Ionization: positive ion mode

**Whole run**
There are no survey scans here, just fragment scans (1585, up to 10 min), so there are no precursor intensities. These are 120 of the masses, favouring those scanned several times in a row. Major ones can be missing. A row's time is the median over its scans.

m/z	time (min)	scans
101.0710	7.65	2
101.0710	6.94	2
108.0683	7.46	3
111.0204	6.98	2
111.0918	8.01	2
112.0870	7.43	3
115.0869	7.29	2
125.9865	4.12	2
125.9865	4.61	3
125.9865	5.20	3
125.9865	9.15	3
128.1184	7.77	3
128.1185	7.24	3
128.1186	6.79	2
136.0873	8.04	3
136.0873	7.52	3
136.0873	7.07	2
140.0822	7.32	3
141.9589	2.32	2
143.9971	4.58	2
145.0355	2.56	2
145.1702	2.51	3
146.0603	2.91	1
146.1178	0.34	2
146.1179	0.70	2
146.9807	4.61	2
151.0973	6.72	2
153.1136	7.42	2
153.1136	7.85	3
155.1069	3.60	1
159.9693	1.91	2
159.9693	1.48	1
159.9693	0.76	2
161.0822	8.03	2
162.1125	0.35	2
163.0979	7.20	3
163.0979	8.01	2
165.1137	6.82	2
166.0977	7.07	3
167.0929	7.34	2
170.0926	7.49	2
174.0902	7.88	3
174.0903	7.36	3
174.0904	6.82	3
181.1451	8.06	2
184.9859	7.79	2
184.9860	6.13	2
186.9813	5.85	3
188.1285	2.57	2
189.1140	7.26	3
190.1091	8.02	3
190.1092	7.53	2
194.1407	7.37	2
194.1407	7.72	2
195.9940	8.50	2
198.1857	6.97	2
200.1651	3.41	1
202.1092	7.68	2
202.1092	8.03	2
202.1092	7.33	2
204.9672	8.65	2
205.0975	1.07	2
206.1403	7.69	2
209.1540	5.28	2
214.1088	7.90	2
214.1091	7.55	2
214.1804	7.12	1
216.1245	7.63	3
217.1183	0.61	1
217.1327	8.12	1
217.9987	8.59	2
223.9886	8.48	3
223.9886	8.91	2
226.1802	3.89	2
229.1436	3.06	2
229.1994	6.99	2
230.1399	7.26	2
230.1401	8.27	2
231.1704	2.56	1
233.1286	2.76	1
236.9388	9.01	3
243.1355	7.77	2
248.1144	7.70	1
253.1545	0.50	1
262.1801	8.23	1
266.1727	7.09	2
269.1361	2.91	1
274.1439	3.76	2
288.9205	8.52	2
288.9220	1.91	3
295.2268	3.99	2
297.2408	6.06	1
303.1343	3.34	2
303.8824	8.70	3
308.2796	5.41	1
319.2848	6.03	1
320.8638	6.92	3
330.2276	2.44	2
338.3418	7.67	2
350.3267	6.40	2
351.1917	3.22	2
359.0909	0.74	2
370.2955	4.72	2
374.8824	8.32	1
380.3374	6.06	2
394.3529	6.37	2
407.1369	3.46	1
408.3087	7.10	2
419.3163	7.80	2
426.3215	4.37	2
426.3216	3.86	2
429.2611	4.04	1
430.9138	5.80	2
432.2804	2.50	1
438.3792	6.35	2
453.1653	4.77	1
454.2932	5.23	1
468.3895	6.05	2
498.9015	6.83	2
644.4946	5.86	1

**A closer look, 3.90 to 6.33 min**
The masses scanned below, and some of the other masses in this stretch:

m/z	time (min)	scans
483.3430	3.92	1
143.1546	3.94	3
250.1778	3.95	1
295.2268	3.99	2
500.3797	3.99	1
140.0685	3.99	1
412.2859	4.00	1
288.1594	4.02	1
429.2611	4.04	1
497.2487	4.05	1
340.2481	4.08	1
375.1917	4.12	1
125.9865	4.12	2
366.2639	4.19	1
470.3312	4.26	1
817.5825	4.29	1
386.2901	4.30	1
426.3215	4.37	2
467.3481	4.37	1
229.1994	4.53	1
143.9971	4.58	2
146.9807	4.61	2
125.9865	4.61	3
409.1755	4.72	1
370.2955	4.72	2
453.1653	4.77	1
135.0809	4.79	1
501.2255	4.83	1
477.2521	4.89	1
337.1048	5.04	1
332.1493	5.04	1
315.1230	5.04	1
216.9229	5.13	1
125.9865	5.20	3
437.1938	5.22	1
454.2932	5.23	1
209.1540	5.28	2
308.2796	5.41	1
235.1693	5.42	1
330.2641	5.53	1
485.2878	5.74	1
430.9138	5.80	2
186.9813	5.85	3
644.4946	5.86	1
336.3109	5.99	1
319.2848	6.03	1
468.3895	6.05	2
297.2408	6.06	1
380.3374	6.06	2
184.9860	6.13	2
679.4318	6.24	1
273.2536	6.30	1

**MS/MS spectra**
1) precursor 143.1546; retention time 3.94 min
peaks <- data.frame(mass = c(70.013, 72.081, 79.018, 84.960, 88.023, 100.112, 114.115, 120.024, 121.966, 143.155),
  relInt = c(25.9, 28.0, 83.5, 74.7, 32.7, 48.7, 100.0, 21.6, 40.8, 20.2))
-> Likely formula C8H18N2 ([M+H]+, ion C8H19N2+). Some main peaks are unassigned, so the spectrum may be mixed.

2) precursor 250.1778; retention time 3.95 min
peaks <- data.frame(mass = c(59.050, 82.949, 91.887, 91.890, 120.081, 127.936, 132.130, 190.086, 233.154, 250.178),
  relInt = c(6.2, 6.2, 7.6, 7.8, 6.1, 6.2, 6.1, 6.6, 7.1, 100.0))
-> Composition C13H25NNaO2+; not identified further. This ion alone may not settle the call.

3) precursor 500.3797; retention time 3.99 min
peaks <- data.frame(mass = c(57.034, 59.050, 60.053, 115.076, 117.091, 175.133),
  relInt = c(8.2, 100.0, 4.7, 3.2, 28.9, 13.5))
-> [M+NH4]+ of C24H50O9, probably PPG (8), CC(O)COC(C)COC(C)COC(C)COC(C)COC(C)COC(C)COC(C)CO. Likely class: Organooxygen compounds.
Fragment ions:
  m/z 57.034 C3H5O+
  m/z 59.050 C3H7O+
  m/z 117.091 C6H13O2+
  m/z 175.133 C9H19O3+
Structure candidates for C24H50O9 [M+NH4]+, most likely first:
  PPG (8), CC(O)COC(C)COC(C)COC(C)COC(C)COC(C)COC(C)COC(C)CO, p=0.71
  CC(O)COC(C)COC(C)COC(C)COCC(C)OCC(C)OCC(C)OCC(C)O, p=0.06
  not listed, p=0.23

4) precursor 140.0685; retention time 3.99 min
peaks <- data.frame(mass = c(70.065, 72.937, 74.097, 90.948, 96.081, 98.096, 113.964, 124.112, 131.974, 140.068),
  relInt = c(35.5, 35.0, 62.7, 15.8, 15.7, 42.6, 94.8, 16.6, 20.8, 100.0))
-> Small ions: 70.065 C4H8N+.

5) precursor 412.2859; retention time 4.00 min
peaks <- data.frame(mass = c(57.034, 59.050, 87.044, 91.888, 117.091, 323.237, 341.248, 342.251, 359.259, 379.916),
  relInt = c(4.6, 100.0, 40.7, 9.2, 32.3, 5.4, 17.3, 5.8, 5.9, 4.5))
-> Likely formula C26H41NO5 ([M+H-2H2O]+, ion C26H38NO3+). This scan alone may not settle the call.
Fragment ions:
  m/z 57.034 C3H5O+
  m/z 59.050 C3H7O+
  m/z 87.044 C4H7O2+
  m/z 117.091 C6H13O2+
  m/z 323.237 C23H31O+ (C3H7NO2 lost)
  m/z 341.248 C23H33O2+ (C3H5NO lost)
  m/z 359.259 C23H35O3+ (C3H3N lost)

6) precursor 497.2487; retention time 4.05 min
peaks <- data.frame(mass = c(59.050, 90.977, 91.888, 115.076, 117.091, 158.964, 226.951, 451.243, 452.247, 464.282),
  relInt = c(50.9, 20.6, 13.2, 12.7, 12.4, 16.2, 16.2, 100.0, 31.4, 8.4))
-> Precursor loses CH2O2 to 451.243. Small ions: 117.091 C6H13O2+, 115.076 C6H11O2+, 59.050 C3H7O+.

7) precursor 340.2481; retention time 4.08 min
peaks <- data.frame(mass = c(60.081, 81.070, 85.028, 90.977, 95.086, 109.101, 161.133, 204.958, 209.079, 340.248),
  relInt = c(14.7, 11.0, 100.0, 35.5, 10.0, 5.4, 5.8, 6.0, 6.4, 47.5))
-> A weak lead: CAR 12:2, C19H33NO4, [M+H]+.
Fragment ions:
  m/z 60.081 C3H10N+
  m/z 81.070 C6H9+
  m/z 85.028 C4H5O2+
  m/z 95.086 C7H11+
  m/z 109.101 C8H13+
  m/z 161.133 C12H17+ (C7H17NO4 lost)
  m/z 340.248 precursor

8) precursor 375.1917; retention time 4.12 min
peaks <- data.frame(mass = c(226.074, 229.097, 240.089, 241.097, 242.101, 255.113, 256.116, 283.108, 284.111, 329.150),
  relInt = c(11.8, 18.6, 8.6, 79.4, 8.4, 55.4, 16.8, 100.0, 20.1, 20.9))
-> Likely formula C20H26N2O5 ([M+H]+, ion C20H27N2O5+).
Fragment ions:
  m/z 226.074 C13H10N2O2+•
  m/z 229.097 C13H13N2O2+ (C7H14O3 lost)
  m/z 241.097 C14H13N2O2+ (C6H14O3 lost)
  m/z 255.113 C15H15N2O2+ (C5H12O3 lost)
  m/z 329.150 C18H21N2O4+ (C2H6O lost)

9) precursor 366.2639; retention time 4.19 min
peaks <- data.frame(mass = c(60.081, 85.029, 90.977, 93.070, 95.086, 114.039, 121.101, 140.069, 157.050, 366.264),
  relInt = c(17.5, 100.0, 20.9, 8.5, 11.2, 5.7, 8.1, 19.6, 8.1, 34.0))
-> A weak lead: CAR 14:3, C21H35NO4, [M+H]+.
Fragment ions:
  m/z 60.081 C3H10N+
  m/z 85.029 C4H5O2+
  m/z 93.070 C7H9+
  m/z 95.086 C7H11+
  m/z 121.101 C9H13+
  m/z 157.050 C7H9O4+
  m/z 366.264 precursor

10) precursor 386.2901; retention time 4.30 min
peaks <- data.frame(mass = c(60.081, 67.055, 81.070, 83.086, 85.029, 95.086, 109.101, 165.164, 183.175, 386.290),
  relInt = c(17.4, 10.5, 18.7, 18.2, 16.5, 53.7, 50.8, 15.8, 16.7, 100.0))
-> Likely formula C21H39NO5 ([M+H]+, ion C21H40NO5+).
Fragment ions:
  m/z 60.081 C3H10N+
  m/z 67.055 C5H7+
  m/z 81.070 C6H9+
  m/z 83.086 C6H11+
  m/z 85.029 C4H5O2+
  m/z 95.086 C7H11+
  m/z 109.101 C8H13+
  m/z 165.164 C12H21+
  m/z 183.175 C12H23O+
  m/z 386.290 precursor

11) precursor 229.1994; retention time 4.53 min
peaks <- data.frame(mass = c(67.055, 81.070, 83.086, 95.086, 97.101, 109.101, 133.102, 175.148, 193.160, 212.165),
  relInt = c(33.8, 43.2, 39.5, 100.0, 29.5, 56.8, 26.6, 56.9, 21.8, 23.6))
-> Likely formula C13H25NO2 ([M+H]+, ion C13H26NO2+). What was isolated is the M+1 isotope of that ion.

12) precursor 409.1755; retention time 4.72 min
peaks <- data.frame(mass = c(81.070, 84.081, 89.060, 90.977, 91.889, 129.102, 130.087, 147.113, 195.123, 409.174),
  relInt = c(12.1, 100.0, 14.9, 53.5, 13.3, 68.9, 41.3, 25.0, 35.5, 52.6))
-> Small ions: 147.113 C6H15N2O2+, 130.087 C6H12NO2+, 129.102 C6H13N2O+, 89.060 C4H9O2+, 84.081 C5H10N+, 81.070 C6H9+.

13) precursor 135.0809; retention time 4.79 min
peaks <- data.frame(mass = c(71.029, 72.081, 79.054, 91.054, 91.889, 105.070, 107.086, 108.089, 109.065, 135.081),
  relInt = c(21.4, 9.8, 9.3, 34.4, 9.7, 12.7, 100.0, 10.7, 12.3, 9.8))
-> Likely formula C9H10O ([M+H]+, ion C9H11O+). Likely class: Benzene and substituted derivatives.
Fragment ions:
  m/z 79.054 C6H7+ (C3H4O lost)
  m/z 91.054 C7H7+ (C2H4O lost)
  m/z 105.070 C8H9+ (CH2O lost)
  m/z 107.086 C8H11+ (CO lost)
  m/z 109.065 C7H9O+ (C2H2 lost)
  m/z 135.081 precursor
Structure candidates for C9H10O [M+H]+, most likely first:
  3,4-Dimethylbenzaldehyde, Cc1ccc(C=O)cc1C, p=0.15
  2,4-Dimethylbenzaldehyde, Cc1ccc(C=O)c(C)c1, p=0.07
  3,5-Dimethylbenzaldehyde, Cc1cc(C)cc(C=O)c1, p=0.04
  not listed, p=0.74

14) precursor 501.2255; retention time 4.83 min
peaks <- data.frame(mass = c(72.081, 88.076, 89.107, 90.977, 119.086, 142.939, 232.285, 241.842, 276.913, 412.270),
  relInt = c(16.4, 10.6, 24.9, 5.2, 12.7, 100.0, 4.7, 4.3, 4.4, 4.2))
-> Small ions: 119.086 C9H11+, 89.107 C4H13N2+, 88.076 C4H10NO+, 72.081 C4H10N+.

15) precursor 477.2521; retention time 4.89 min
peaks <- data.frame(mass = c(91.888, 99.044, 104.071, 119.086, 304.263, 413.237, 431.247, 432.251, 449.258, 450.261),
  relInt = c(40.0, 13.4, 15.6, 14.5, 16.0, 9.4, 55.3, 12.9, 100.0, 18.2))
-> Precursor loses CO to 449.258, CH2O2 to 431.247. Small ions: 119.086 C9H11+, 104.071 C4H10NO2+, 99.044 C5H7O2+.

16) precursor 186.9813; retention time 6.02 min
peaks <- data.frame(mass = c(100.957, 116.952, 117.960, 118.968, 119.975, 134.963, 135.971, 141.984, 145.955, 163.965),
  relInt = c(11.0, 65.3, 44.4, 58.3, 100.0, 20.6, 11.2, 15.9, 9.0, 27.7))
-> Likely inorganic or metal-containing ion.

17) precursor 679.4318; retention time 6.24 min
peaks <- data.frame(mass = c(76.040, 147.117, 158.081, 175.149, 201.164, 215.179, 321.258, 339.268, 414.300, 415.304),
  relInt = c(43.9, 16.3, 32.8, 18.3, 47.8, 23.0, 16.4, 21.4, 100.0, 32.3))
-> Ranked ion formulas (unconfirmed): C40H59N2O7+ 0.31. Small ions: 158.081 C7H12NO3+, 147.117 C11H15+, 76.040 C2H6NO2+.

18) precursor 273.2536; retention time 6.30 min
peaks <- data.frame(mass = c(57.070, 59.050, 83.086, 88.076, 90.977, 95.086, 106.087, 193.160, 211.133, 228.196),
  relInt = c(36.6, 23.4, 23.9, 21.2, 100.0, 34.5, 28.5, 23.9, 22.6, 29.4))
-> Precursor loses C2H7N to 228.196. Small ions: 106.087 C4H12NO2+, 95.086 C7H11+, 88.076 C4H10NO+, 83.086 C6H11+, 59.050 C3H7O+, 57.070 C4H9+.

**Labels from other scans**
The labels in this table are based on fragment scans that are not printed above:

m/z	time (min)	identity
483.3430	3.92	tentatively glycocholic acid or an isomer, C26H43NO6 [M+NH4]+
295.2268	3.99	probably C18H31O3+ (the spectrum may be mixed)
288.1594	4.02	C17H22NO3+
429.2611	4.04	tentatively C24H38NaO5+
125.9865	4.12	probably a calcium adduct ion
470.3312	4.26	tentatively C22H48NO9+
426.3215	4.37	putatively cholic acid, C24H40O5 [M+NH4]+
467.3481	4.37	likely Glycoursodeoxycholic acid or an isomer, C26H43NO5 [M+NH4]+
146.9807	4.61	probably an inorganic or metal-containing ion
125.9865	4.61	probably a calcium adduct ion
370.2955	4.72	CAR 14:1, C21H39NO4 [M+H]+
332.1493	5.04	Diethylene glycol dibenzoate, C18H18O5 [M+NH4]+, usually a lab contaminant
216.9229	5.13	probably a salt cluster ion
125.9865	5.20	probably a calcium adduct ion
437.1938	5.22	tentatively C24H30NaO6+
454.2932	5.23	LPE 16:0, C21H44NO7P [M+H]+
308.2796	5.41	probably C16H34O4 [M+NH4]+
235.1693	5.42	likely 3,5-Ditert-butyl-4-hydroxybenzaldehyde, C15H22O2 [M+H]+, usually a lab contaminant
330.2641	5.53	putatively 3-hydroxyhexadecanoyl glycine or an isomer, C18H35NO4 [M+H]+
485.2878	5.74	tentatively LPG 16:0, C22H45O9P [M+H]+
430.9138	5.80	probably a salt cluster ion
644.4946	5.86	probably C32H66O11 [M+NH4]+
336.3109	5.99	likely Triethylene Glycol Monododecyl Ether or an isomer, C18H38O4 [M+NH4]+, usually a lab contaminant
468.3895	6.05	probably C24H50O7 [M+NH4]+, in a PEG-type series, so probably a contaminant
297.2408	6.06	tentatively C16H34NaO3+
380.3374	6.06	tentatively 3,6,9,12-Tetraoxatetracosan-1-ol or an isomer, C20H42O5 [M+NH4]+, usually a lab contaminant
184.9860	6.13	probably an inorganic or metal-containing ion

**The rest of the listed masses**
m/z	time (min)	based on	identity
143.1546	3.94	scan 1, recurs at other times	probably C8H18N2 [M+H]+ (the spectrum may be mixed) (perhaps background, or a peak's tail)
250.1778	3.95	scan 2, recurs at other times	probably C13H25NNaO2+ (perhaps background, or a peak's tail)
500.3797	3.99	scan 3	likely PPG (8), C24H50O9 [M+NH4]+, usually a lab contaminant
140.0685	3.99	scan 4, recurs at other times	unknown (perhaps background, or a peak's tail)
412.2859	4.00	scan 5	probably C26H41NO5 [M+H-2H2O]+
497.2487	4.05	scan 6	unknown
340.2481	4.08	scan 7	tentatively CAR 12:2, C19H33NO4 [M+H]+
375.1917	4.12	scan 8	probably C20H26N2O5 [M+H]+
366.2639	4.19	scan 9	tentatively CAR 14:3, C21H35NO4 [M+H]+
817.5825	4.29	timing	probably [2M+H]+ of the molecule that gives 426.3215 (putatively cholic acid)
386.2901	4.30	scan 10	probably C21H39NO5 [M+H]+
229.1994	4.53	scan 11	perhaps an isotope peak of C13H26NO2+
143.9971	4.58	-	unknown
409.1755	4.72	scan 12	unknown
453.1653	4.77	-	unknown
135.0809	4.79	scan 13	probably C9H10O [M+H]+
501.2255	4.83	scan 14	unknown
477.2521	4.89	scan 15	unknown
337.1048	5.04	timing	probably [M+Na]+ of the molecule that gives 332.1493 (Diethylene glycol dibenzoate), usually a lab contaminant
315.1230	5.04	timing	probably [M+H]+ of the molecule that gives 332.1493 (Diethylene glycol dibenzoate), usually a lab contaminant
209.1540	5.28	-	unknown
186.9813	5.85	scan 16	probably an inorganic or metal-containing ion
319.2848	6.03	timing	probably [M+H]+ of the molecule that gives 336.3109 (likely Triethylene Glycol Monododecyl Ether or an isomer), usually a lab contaminant
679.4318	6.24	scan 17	unknown
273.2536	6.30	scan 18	unknown

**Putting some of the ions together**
- At 4.37 min, 2 masses probably come from one molecule, putatively cholic acid (C24H40O5): 426.3215 [M+NH4]+ and 817.5825 [2M+H]+.
- At 5.04 min, 3 masses probably come from one molecule, Diethylene glycol dibenzoate (C18H18O5), usually a lab contaminant: 332.1493 [M+NH4]+, 315.1230 [M+H]+ and 337.1048 [M+Na]+.
- At 5.99 min, 2 masses probably come from one molecule, likely Triethylene Glycol Monododecyl Ether or an isomer (C18H38O4), usually a lab contaminant: 336.3109 [M+NH4]+ and 319.2848 [M+H]+.